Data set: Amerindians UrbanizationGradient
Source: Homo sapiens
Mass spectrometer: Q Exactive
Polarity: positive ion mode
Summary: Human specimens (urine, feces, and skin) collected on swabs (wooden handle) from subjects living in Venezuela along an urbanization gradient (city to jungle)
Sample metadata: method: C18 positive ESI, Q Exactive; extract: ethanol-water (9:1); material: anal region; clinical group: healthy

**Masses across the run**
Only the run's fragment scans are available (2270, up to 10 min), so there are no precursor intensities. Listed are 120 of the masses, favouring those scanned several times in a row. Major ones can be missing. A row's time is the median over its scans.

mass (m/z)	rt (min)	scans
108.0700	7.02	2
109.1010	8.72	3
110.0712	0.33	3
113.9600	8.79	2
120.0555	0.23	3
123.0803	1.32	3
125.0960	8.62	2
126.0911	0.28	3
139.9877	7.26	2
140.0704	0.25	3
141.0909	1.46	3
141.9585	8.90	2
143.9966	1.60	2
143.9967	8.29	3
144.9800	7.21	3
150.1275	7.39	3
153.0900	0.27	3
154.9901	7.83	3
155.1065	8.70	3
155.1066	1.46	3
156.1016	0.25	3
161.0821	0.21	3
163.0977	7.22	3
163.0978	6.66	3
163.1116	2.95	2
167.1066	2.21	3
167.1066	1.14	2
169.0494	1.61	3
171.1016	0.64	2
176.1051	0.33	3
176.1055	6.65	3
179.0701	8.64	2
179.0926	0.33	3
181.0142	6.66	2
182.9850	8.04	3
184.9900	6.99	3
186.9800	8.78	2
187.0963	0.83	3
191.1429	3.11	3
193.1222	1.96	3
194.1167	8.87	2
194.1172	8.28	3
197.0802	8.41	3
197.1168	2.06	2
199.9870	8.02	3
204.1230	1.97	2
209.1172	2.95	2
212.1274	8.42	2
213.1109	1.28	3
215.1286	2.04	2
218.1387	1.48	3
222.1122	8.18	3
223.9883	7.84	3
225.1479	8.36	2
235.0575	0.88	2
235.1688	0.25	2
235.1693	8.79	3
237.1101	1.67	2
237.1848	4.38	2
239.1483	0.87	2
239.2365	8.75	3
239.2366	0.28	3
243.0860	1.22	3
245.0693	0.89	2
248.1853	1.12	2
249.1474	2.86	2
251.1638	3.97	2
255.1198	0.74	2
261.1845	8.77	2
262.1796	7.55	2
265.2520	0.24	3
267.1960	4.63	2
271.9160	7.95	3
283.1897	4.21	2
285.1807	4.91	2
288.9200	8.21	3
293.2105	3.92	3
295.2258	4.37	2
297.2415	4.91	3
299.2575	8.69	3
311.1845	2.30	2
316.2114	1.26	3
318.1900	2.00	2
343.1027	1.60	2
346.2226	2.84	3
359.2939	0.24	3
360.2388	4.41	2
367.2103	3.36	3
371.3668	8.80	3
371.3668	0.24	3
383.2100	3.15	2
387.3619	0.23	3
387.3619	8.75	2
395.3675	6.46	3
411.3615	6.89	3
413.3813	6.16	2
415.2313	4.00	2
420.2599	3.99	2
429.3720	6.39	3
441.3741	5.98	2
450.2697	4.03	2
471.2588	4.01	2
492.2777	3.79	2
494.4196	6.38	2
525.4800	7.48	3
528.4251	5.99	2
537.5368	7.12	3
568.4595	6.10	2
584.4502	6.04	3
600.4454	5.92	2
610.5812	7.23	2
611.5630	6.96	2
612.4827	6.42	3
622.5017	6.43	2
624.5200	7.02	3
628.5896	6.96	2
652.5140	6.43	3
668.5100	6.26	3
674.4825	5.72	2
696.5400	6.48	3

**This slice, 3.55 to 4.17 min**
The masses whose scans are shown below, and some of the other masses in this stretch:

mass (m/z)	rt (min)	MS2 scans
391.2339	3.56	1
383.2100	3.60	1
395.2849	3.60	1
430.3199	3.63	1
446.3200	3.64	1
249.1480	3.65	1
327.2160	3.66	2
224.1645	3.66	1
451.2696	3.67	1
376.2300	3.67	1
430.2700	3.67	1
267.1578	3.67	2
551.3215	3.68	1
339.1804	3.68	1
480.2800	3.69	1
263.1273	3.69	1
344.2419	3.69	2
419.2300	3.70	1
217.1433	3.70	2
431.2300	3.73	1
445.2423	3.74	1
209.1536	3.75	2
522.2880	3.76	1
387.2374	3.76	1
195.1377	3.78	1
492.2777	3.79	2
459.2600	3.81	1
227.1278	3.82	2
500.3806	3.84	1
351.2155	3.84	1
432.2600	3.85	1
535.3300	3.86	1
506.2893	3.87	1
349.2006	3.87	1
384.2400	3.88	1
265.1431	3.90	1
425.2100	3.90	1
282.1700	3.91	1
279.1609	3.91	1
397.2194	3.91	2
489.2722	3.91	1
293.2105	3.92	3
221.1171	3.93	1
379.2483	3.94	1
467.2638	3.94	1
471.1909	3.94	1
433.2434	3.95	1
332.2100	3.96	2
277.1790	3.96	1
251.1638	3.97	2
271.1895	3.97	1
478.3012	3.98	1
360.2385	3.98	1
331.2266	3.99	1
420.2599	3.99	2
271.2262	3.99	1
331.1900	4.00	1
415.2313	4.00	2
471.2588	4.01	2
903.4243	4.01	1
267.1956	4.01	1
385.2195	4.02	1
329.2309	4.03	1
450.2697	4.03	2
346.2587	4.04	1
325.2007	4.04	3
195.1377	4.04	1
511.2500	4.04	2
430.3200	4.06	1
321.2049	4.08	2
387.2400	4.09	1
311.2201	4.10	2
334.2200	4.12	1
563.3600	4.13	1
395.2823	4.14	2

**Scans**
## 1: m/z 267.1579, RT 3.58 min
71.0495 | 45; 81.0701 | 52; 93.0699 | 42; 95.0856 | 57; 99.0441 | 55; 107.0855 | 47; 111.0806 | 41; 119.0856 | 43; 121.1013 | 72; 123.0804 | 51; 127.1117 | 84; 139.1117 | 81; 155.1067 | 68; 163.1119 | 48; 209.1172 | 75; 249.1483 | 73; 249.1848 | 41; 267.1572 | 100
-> Losses from the precursor: H2O to 249.1483. Ranked ion formulas (unconfirmed): C15H23O4+, score 0.87. If C15H23O4+: fragments: 249.1483 C15H21O3+, 209.1172 C12H17O3+, 163.1119 C11H15O+, 155.1067 C9H15O2+, 139.1117 C9H15O+, 127.1117 C8H15O+, 119.0856 C9H11+, 111.0806 C7H11O+, 107.0855 C8H11+, 99.0441 C5H7O2+, 95.0856 C7H11+, 93.0699 C7H9+, 81.0701 C6H9+, 71.0495 C4H7O+. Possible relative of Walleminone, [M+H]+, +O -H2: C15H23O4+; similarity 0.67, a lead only.

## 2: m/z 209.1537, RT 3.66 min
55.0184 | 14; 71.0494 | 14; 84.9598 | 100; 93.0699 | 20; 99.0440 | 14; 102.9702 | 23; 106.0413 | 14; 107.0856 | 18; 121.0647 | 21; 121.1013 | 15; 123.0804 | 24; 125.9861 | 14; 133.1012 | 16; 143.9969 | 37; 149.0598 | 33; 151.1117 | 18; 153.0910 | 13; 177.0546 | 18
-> Likely formula C13H20O2 ([M+H]+, ion C13H21O2+).
Peak assignments:
  55.0184: C3H3O+
  71.0494: C4H7O+
  93.0699: C7H9+
  99.0440: C5H7O2+
  106.0413: C7H6O+•
  107.0856: C8H11+
  121.0647: C8H9O+
  151.1117: C10H15O+
  153.0910: C9H13O2+

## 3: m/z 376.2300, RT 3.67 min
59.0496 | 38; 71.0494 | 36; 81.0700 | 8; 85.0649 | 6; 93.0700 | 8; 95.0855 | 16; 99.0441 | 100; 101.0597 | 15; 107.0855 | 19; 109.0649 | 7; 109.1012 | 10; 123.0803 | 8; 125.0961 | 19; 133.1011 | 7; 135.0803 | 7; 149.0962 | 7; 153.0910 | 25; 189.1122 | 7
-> Ranked ion formulas (unconfirmed): C16H35NNaO7+, score 0.73; C22H34NO2S+, score 0.26. Top candidate: [M+Na]+ of C16H35NO7. If C16H35NNaO7+: fragments: 189.1122 C9H17O4+, 153.0910 C9H13O2+, 149.0962 C10H13O+, 109.1012 C8H13+, 109.0649 C7H9O+, 107.0855 C8H11+, 101.0597 C5H9O2+, 99.0441 C5H7O2+, 95.0855 C7H11+, 93.0700 C7H9+, 85.0649 C5H9O+, 81.0700 C6H9+, 71.0494 C4H7O+, 59.0496 C3H7O+.

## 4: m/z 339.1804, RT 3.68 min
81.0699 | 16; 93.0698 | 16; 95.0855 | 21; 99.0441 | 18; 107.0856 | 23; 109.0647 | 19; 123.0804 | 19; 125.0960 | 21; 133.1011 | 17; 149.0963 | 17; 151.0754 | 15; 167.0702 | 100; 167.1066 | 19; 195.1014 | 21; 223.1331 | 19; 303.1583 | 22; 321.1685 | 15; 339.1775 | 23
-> Composition C18H27O6+; not identified further.
Peak assignments:
  81.0699: C6H9+
  93.0698: C7H9+
  95.0855: C7H11+
  99.0441: C5H7O2+
  107.0856: C8H11+
  109.0647: C7H9O+
  149.0963: C10H13O+
  151.0754: C9H11O2+
  167.0702: C9H11O3+
  167.1066: C10H15O2+
  195.1014: C11H15O3+
  223.1331: C13H19O3+
  303.1583: C18H23O4+
  321.1685: C18H25O5+
  339.1775: C18H27O6+ precursor

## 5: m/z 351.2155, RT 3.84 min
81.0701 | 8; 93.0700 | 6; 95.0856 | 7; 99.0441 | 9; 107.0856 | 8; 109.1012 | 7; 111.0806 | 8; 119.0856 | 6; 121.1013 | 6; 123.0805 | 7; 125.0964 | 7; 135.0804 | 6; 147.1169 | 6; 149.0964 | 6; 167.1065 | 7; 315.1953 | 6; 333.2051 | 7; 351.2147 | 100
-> Best ion formula, uncertain: C20H31O5+.
Peak assignments:
  81.0701: C6H9+
  93.0700: C7H9+
  95.0856: C7H11+
  99.0441: C5H7O2+
  107.0856: C8H11+
  109.1012: C8H13+
  111.0806: C7H11O+
  119.0856: C9H11+
  147.1169: C11H15+
  149.0964: C10H13O+
  167.1065: C10H15O2+
  315.1953: C20H27O3+
  333.2051: C20H29O4+
  351.2147: C20H31O5+ precursor

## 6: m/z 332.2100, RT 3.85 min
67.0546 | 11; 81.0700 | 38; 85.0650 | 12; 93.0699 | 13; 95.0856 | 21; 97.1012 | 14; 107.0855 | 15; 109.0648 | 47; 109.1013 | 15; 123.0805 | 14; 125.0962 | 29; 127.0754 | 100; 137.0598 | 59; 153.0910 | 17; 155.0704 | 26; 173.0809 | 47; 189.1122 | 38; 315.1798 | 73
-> Fragments with one fitting formula: 109.1013 C8H13+, 109.0648 C7H9O+, 107.0855 C8H11+, 97.1012 C7H13+, 95.0856 C7H11+, 93.0699 C7H9+, 85.0650 C5H9O+, 81.0700 C6H9+, 67.0546 C5H7+.

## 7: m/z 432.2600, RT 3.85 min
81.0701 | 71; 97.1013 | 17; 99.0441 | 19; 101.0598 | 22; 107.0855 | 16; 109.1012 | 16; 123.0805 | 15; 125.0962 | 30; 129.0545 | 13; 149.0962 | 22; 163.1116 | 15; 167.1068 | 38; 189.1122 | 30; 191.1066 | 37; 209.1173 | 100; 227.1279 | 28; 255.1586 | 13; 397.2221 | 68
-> Likely formula C21H34O8 ([M+NH4]+, ion C21H38NO8+).
Peak assignments:
  81.0701: C6H9+
  97.1013: C7H13+
  99.0441: C5H7O2+
  101.0598: C5H9O2+
  107.0855: C8H11+
  109.1012: C8H13+
  129.0545: C6H9O3+
  149.0962: C10H13O+
  163.1116: C11H15O+
  167.1068: C10H15O2+
  189.1122: C9H17O4+
  191.1066: C12H15O2+
  209.1173: C12H17O3+
  227.1279: C12H19O4+
  255.1586: C14H23O4+
  397.2221: C21H33O7+

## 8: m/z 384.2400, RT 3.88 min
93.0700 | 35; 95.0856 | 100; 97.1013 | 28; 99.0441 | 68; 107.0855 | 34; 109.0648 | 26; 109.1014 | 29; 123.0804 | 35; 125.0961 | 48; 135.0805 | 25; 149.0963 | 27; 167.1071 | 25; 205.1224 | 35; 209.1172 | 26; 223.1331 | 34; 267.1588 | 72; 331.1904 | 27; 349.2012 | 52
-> Likely formula C20H30O6 ([M+NH4]+, ion C20H34NO6+).
Peak assignments:
  93.0700: C7H9+
  95.0856: C7H11+
  97.1013: C7H13+
  99.0441: C5H7O2+
  107.0855: C8H11+
  109.0648: C7H9O+
  109.1014: C8H13+
  149.0963: C10H13O+
  167.1071: C10H15O2+
  205.1224: C13H17O2+
  209.1172: C12H17O3+
  223.1331: C13H19O3+
  267.1588: C15H23O4+
  331.1904: C20H27O4+
  349.2012: C20H29O5+

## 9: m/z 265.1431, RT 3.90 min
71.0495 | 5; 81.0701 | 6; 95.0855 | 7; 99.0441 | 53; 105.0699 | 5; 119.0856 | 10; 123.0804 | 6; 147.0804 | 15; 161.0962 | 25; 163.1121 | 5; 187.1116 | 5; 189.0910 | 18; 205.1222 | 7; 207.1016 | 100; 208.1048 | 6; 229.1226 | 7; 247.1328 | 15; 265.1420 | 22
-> Composition C15H21O4+; not identified further.
Peak assignments:
  71.0495: C4H7O+
  81.0701: C6H9+
  95.0855: C7H11+
  99.0441: C5H7O2+
  105.0699: C8H9+
  119.0856: C9H11+
  147.0804: C10H11O+
  161.0962: C11H13O+
  163.1121: C11H15O+
  187.1116: C13H15O+
  189.0910: C12H13O2+
  205.1222: C13H17O2+
  207.1016: C12H15O3+
  229.1226: C15H17O2+
  247.1328: C15H19O3+
  265.1420: C15H21O4+ precursor

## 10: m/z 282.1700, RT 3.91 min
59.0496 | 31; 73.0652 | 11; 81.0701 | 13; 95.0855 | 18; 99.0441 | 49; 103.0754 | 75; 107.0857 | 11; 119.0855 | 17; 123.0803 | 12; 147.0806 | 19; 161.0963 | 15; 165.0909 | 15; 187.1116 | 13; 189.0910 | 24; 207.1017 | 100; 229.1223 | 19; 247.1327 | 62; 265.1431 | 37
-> Likely formula C15H20O4 ([M+NH4]+, ion C15H24NO4+).
Peak assignments:
  59.0496: C3H7O+
  73.0652: C4H9O+
  81.0701: C6H9+
  95.0855: C7H11+
  99.0441: C5H7O2+
  103.0754: C5H11O2+
  107.0857: C8H11+
  119.0855: C9H11+
  147.0806: C10H11O+
  161.0963: C11H13O+
  165.0909: C10H13O2+
  187.1116: C13H15O+
  189.0910: C12H13O2+
  207.1017: C12H15O3+
  229.1223: C15H17O2+
  247.1327: C15H19O3+
  265.1431: C15H21O4+

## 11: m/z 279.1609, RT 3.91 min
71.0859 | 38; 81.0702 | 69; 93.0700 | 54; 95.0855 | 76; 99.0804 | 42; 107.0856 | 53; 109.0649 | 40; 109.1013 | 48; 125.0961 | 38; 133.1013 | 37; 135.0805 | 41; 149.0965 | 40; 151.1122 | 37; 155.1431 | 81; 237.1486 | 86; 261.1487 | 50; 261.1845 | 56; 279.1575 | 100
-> Composition C16H23O4+; not identified further.
Peak assignments:
  71.0859: C5H11+
  81.0702: C6H9+
  93.0700: C7H9+
  95.0855: C7H11+
  99.0804: C6H11O+
  107.0856: C8H11+
  109.0649: C7H9O+
  109.1013: C8H13+
  149.0965: C10H13O+
  151.1122: C10H15O+
  155.1431: C10H19O+
  237.1486: C14H21O3+
  261.1487: C16H21O3+
  279.1575: C16H23O4+ precursor

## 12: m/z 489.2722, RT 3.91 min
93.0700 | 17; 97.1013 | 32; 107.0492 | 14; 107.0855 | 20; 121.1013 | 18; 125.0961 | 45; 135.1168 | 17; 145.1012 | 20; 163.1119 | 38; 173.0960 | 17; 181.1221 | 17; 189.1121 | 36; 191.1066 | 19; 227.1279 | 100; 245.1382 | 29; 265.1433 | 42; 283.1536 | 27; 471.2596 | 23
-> Composition C24H41O10+; not identified further.
Peak assignments:
  93.0700: C7H9+
  97.1013: C7H13+
  107.0492: C7H7O+
  107.0855: C8H11+
  135.1168: C10H15+
  145.1012: C11H13+
  163.1119: C11H15O+
  173.0960: C12H13O+
  181.1221: C11H17O2+
  189.1121: C9H17O4+
  191.1066: C12H15O2+
  227.1279: C12H19O4+
  245.1382: C12H21O5+
  265.1433: C15H21O4+
  283.1536: C15H23O5+
  471.2596: C24H39O9+

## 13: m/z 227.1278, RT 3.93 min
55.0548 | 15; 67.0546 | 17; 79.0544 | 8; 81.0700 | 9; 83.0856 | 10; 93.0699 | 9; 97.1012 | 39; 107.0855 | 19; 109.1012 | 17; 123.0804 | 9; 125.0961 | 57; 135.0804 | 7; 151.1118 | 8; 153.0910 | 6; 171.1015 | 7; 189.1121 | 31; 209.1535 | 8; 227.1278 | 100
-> Composition C12H19O4+; not identified further.
Peak assignments:
  55.0548: C4H7+
  67.0546: C5H7+
  79.0544: C6H7+
  81.0700: C6H9+
  83.0856: C6H11+
  93.0699: C7H9+
  97.1012: C7H13+
  107.0855: C8H11+
  109.1012: C8H13+
  151.1118: C10H15O+
  153.0910: C9H13O2+
  171.1015: C9H15O3+
  189.1121: C9H17O4+
  227.1278: C12H19O4+ precursor

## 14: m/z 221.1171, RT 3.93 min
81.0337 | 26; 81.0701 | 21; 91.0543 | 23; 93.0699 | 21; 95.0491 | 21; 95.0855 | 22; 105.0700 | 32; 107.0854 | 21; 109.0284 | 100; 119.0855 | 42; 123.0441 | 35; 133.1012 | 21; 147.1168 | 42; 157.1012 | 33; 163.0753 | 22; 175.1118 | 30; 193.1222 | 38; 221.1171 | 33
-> Composition C13H17O3+; not identified further.
Peak assignments:
  81.0337: C5H5O+
  81.0701: C6H9+
  91.0543: C7H7+
  93.0699: C7H9+
  95.0491: C6H7O+
  95.0855: C7H11+
  105.0700: C8H9+
  107.0854: C8H11+
  109.0284: C6H5O2+
  119.0855: C9H11+
  123.0441: C7H7O2+
  147.1168: C11H15+
  157.1012: C12H13+
  163.0753: C10H11O2+
  175.1118: C12H15O+
  193.1222: C12H17O2+
  221.1171: C13H17O3+ precursor

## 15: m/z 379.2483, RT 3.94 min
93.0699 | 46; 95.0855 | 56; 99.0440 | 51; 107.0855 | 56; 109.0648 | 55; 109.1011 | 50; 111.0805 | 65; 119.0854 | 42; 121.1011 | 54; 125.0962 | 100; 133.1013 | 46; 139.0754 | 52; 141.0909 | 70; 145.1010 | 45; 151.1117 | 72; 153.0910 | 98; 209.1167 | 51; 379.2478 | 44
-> Best ion formula, uncertain: C22H35O5+.
Peak assignments:
  93.0699: C7H9+
  95.0855: C7H11+
  99.0440: C5H7O2+
  107.0855: C8H11+
  109.0648: C7H9O+
  109.1011: C8H13+
  111.0805: C7H11O+
  119.0854: C9H11+
  139.0754: C8H11O2+
  141.0909: C8H13O2+
  145.1010: C11H13+
  151.1117: C10H15O+
  153.0910: C9H13O2+
  209.1167: C12H17O3+
  379.2478: C22H35O5+ precursor

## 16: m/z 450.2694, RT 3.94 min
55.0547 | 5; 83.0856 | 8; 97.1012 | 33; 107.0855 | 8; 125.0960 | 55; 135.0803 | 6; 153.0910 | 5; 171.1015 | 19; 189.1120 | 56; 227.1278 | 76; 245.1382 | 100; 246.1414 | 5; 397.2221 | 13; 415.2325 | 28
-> Best ion formula, uncertain: C21H40NO9+.
Peak assignments:
  55.0547: C4H7+
  83.0856: C6H11+
  97.1012: C7H13+
  107.0855: C8H11+
  153.0910: C9H13O2+
  171.1015: C9H15O3+
  189.1120: C9H17O4+
  227.1278: C12H19O4+
  245.1382: C12H21O5+
  397.2221: C21H33O7+
  415.2325: C21H35O8+

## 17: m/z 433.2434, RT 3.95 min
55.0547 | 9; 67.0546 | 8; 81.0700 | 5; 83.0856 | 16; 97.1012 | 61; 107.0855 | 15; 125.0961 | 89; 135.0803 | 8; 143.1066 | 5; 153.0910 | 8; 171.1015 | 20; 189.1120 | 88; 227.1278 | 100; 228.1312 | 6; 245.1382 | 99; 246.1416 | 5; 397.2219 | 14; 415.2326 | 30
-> Best ion formula, uncertain: C21H37O9+.
Peak assignments:
  55.0547: C4H7+
  67.0546: C5H7+
  81.0700: C6H9+
  83.0856: C6H11+
  97.1012: C7H13+
  107.0855: C8H11+
  143.1066: C8H15O2+
  153.0910: C9H13O2+
  171.1015: C9H15O3+
  189.1120: C9H17O4+
  227.1278: C12H19O4+
  245.1382: C12H21O5+
  397.2219: C21H33O7+
  415.2326: C21H35O8+

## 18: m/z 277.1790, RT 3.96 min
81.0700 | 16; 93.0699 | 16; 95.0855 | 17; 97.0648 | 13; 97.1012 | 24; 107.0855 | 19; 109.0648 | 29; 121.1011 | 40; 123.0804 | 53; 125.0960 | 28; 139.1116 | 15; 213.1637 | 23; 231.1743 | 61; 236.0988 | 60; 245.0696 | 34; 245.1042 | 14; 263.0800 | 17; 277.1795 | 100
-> Composition C17H25O3+; not identified further.
Peak assignments:
  81.0700: C6H9+
  93.0699: C7H9+
  95.0855: C7H11+
  97.0648: C6H9O+
  97.1012: C7H13+
  107.0855: C8H11+
  109.0648: C7H9O+
  139.1116: C9H15O+
  213.1637: C16H21+
  231.1743: C16H23O+
  277.1795: C17H25O3+ precursor
Possible structures for C17H24O3 [M+H]+ (probability):
  13-Keto-8(14)-Podocarpen-18-oic acid, CC1(C(=O)O)CCCC2(C)C3CCC(=O)C=C3CCC12, p=0.44
  other, p=0.56

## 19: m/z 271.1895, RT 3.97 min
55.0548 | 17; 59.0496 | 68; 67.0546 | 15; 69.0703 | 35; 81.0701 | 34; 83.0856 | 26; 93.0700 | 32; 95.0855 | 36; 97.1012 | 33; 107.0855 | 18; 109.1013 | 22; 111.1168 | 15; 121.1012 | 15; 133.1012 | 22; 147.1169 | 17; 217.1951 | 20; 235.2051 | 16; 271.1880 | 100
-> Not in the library, but it fragments like Nephrosteranic acid (CCCCCCCCCCCC1OC(=O)C(C)C1C(=O)O) offset by -28.0313 = -C2H4. Ion C15H27O4+, neutral C15H26O4. The formula is firmer than the structure.
Peak assignments:
  55.0548: C4H7+
  67.0546: C5H7+
  69.0703: C5H9+
  81.0701: C6H9+
  83.0856: C6H11+
  93.0700: C7H9+
  95.0855: C7H11+
  97.1012: C7H13+
  107.0855: C8H11+
  109.1013: C8H13+
  147.1169: C11H15+
  271.1880: C15H27O4+ precursor

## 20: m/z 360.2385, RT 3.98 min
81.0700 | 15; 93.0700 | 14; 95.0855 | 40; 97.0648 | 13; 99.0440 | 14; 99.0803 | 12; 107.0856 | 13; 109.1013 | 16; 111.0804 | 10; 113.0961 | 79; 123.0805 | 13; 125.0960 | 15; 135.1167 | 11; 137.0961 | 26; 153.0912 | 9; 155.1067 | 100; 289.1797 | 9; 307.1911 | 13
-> Likely formula C18H30O6 ([M+NH4]+, ion C18H34NO6+).
Peak assignments:
  81.0700: C6H9+
  93.0700: C7H9+
  95.0855: C7H11+
  97.0648: C6H9O+
  99.0440: C5H7O2+
  99.0803: C6H11O+
  107.0856: C8H11+
  109.1013: C8H13+
  111.0804: C7H11O+
  113.0961: C7H13O+
  135.1167: C10H15+
  137.0961: C9H13O+
  153.0912: C9H13O2+
  155.1067: C9H15O2+
  289.1797: C18H25O3+
  307.1911: C18H27O4+

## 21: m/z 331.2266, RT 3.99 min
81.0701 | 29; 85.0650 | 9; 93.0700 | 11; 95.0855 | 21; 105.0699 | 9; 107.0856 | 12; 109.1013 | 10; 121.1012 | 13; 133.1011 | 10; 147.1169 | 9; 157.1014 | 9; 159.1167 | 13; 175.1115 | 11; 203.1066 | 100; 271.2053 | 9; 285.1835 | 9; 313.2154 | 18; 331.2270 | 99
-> Composition C21H31O3+; not identified further.
Peak assignments:
  81.0701: C6H9+
  85.0650: C5H9O+
  93.0700: C7H9+
  95.0855: C7H11+
  105.0699: C8H9+
  107.0856: C8H11+
  109.1013: C8H13+
  147.1169: C11H15+
  157.1014: C12H13+
  159.1167: C12H15+
  175.1115: C12H15O+
  203.1066: C13H15O2+
  271.2053: C19H27O+
  285.1835: C19H25O2+
  313.2154: C21H29O2+
  331.2270: C21H31O3+ precursor

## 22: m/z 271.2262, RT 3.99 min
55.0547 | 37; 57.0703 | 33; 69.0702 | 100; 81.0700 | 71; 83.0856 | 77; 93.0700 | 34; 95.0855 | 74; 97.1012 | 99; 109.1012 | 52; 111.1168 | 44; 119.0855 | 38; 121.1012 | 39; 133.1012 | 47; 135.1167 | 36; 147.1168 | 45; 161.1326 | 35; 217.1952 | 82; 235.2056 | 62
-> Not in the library, but it fragments like 16-hydroxypalmitic acid (O=C(O)CCCCCCCCCCCCCCCO) offset by -2.0157 = -H2. Formula C16H30O3, [M+H]+. Reads as two fewer hydrogens (one more ring or double bond). The scaffold is a hypothesis.
Peak assignments:
  55.0547: C4H7+
  57.0703: C4H9+
  69.0702: C5H9+
  81.0700: C6H9+
  83.0856: C6H11+
  93.0700: C7H9+
  95.0855: C7H11+
  97.1012: C7H13+
  109.1012: C8H13+
  111.1168: C8H15+
  119.0855: C9H11+
  135.1167: C10H15+
  147.1168: C11H15+
  217.1952: C16H25+
  235.2056: C16H27O+

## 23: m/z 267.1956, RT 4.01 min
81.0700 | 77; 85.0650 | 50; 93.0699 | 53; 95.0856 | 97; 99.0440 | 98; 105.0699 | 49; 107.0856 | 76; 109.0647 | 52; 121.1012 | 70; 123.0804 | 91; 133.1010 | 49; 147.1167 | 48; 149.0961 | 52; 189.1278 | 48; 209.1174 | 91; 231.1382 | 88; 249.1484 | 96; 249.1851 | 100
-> Composition C16H27O3+; not identified further.
Peak assignments:
  81.0700: C6H9+
  85.0650: C5H9O+
  93.0699: C7H9+
  95.0856: C7H11+
  99.0440: C5H7O2+
  105.0699: C8H9+
  107.0856: C8H11+
  109.0647: C7H9O+
  147.1167: C11H15+
  149.0961: C10H13O+
  189.1278: C13H17O+
  209.1174: C12H17O3+
  249.1851: C16H25O2+

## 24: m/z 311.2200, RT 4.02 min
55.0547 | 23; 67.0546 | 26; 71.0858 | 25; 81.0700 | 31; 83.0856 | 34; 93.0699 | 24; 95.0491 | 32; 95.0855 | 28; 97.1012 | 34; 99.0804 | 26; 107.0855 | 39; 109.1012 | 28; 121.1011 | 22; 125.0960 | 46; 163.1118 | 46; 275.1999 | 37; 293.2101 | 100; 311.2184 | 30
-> Composition C18H31O4+; not identified further.
Peak assignments:
  55.0547: C4H7+
  67.0546: C5H7+
  71.0858: C5H11+
  81.0700: C6H9+
  83.0856: C6H11+
  93.0699: C7H9+
  95.0491: C6H7O+
  95.0855: C7H11+
  97.1012: C7H13+
  99.0804: C6H11O+
  107.0855: C8H11+
  109.1012: C8H13+
  163.1118: C11H15O+
  275.1999: C18H27O2+
  293.2101: C18H29O3+
  311.2184: C18H31O4+ precursor

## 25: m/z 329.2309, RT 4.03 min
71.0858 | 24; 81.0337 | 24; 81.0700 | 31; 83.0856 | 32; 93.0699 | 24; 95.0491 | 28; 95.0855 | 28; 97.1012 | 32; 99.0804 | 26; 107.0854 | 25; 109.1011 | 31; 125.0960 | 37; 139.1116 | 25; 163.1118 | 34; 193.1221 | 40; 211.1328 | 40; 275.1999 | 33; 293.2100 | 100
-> Likely formula C18H32O5 ([M+H]+, ion C18H33O5+).
Peak assignments:
  71.0858: C5H11+
  81.0337: C5H5O+
  81.0700: C6H9+
  83.0856: C6H11+
  93.0699: C7H9+
  95.0491: C6H7O+
  95.0855: C7H11+
  97.1012: C7H13+
  99.0804: C6H11O+
  107.0854: C8H11+
  109.1011: C8H13+
  139.1116: C9H15O+
  163.1118: C11H15O+
  211.1328: C12H19O3+
  275.1999: C18H27O2+
  293.2100: C18H29O3+

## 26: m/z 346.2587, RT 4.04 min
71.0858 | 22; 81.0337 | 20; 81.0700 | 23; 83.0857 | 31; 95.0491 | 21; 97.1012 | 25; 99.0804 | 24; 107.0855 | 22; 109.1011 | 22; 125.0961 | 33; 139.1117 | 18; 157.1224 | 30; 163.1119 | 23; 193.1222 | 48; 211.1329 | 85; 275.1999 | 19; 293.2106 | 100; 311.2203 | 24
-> Comes out with scan 25, and together they fit one molecule, C18H32O5, as [M+H]+ there and [M+NH4]+ here. So this ion is probably C18H36NO5+.
Peak assignments:
  71.0858: C5H11+
  81.0337: C5H5O+
  81.0700: C6H9+
  83.0857: C6H11+
  95.0491: C6H7O+
  97.1012: C7H13+
  99.0804: C6H11O+
  107.0855: C8H11+
  109.1011: C8H13+
  139.1117: C9H15O+
  157.1224: C9H17O2+
  163.1119: C11H15O+
  275.1999: C18H27O2+
  293.2106: C18H29O3+
  311.2203: C18H31O4+

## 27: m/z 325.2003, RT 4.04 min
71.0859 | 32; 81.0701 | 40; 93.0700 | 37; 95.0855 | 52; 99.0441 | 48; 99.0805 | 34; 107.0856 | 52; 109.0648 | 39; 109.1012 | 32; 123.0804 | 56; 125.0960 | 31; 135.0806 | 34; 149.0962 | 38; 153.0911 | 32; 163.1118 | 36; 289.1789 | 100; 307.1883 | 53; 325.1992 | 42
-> Composition C18H29O5+; not identified further.
Peak assignments:
  71.0859: C5H11+
  81.0701: C6H9+
  93.0700: C7H9+
  95.0855: C7H11+
  99.0441: C5H7O2+
  99.0805: C6H11O+
  107.0856: C8H11+
  109.0648: C7H9O+
  109.1012: C8H13+
  149.0962: C10H13O+
  153.0911: C9H13O2+
  163.1118: C11H15O+
  289.1789: C18H25O3+
  325.1992: C18H29O5+ precursor

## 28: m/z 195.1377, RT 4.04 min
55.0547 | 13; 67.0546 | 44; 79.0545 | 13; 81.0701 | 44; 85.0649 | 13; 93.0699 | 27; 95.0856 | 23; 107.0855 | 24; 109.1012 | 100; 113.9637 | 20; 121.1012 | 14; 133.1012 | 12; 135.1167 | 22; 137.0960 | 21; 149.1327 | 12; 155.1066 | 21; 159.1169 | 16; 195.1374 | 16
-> Composition C12H19O2+; not identified further.
Peak assignments:
  55.0547: C4H7+
  67.0546: C5H7+
  79.0545: C6H7+
  81.0701: C6H9+
  85.0649: C5H9O+
  93.0699: C7H9+
  95.0856: C7H11+
  107.0855: C8H11+
  109.1012: C8H13+
  135.1167: C10H15+
  137.0960: C9H13O+
  149.1327: C11H17+
  155.1066: C9H15O2+
  159.1169: C12H15+
  195.1374: C12H19O2+ precursor

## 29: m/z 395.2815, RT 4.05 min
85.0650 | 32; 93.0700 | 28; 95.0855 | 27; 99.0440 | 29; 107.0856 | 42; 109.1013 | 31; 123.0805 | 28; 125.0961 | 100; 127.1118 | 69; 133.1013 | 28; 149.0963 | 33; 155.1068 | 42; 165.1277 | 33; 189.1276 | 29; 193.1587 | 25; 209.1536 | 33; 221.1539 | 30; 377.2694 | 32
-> Composition C23H39O5+; not identified further.
Peak assignments:
  85.0650: C5H9O+
  93.0700: C7H9+
  95.0855: C7H11+
  99.0440: C5H7O2+
  107.0856: C8H11+
  109.1013: C8H13+
  127.1118: C8H15O+
  149.0963: C10H13O+
  155.1068: C9H15O2+
  165.1277: C11H17O+
  189.1276: C13H17O+
  193.1587: C13H21O+
  209.1536: C13H21O2+
  221.1539: C14H21O2+
  377.2694: C23H37O4+

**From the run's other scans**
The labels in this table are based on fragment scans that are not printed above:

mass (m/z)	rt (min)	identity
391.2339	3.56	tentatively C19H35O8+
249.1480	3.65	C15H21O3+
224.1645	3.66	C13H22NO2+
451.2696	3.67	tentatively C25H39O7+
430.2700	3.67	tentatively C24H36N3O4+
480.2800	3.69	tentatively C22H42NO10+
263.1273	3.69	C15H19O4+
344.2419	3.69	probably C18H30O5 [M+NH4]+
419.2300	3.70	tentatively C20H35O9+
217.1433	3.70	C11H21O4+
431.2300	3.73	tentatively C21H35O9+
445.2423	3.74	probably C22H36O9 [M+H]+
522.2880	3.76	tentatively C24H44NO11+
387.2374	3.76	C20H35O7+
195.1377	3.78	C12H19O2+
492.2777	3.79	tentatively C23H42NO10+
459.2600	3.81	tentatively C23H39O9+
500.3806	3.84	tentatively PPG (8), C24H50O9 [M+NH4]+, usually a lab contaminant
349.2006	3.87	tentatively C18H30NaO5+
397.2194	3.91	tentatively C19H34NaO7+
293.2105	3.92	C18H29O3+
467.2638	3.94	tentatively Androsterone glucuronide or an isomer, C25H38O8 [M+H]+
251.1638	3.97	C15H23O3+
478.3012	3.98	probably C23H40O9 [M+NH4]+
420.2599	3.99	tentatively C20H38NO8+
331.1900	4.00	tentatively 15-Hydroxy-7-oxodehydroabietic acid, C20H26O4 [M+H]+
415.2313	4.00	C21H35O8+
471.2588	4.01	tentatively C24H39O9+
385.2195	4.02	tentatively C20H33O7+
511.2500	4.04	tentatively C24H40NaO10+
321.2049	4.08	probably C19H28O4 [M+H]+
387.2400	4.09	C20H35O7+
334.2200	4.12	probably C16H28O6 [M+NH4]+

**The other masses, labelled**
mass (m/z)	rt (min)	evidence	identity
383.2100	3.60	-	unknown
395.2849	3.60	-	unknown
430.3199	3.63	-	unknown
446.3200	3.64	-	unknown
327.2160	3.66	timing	probably [M+H]+ of the molecule that gives 344.2419 (C18H30O5)
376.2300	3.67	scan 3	unknown
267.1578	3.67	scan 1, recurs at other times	unknown (perhaps background, or a peak's tail)
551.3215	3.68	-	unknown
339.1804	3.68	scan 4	C18H27O6+
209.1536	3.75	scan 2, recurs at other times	probably C13H20O2 [M+H]+ (perhaps background, or a peak's tail)
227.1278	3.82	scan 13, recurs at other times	C12H19O4+ (perhaps background, or a peak's tail)
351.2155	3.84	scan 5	tentatively C20H31O5+
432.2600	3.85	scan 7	probably C21H34O8 [M+NH4]+
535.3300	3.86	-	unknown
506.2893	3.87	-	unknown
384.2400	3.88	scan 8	probably C20H30O6 [M+NH4]+
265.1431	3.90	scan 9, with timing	probably [M+H]+ of the molecule that gives 282.1700 (C15H20O4)
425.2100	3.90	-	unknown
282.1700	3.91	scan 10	probably C15H20O4 [M+NH4]+
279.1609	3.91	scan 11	C16H23O4+
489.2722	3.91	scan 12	C24H41O10+
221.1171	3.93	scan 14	C13H17O3+
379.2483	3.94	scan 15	tentatively C22H35O5+
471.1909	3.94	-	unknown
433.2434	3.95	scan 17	tentatively C21H37O9+
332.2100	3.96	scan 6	unknown
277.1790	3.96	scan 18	C17H25O3+
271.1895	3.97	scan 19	C15H27O4+
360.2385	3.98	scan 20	probably C18H30O6 [M+NH4]+
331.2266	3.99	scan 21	C21H31O3+
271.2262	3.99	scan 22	probably C16H30O3 [M+H]+
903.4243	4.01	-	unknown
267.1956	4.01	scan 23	C16H27O3+
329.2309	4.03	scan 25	probably C18H32O5 [M+H]+
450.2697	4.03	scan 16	tentatively C21H40NO9+
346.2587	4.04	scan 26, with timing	probably [M+NH4]+ of the molecule that gives 329.2309 (C18H32O5)
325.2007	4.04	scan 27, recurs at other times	C18H29O5+ (perhaps background, or a peak's tail)
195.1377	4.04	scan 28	C12H19O2+
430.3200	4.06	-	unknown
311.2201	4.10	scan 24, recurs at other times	C18H31O4+ (perhaps background, or a peak's tail)
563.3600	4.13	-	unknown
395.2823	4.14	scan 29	C23H39O5+

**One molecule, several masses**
- At 3.69 min, 2 masses probably come from one molecule, C18H30O5: 344.2419 [M+NH4]+ and 327.2160 [M+H]+.
- At 3.91 min, 2 masses probably come from one molecule, C15H20O4: 282.1700 [M+NH4]+ and 265.1431 [M+H]+.
- At 4.03 min, 2 masses probably come from one molecule, C18H32O5: 329.2309 [M+H]+ and 346.2587 [M+NH4]+.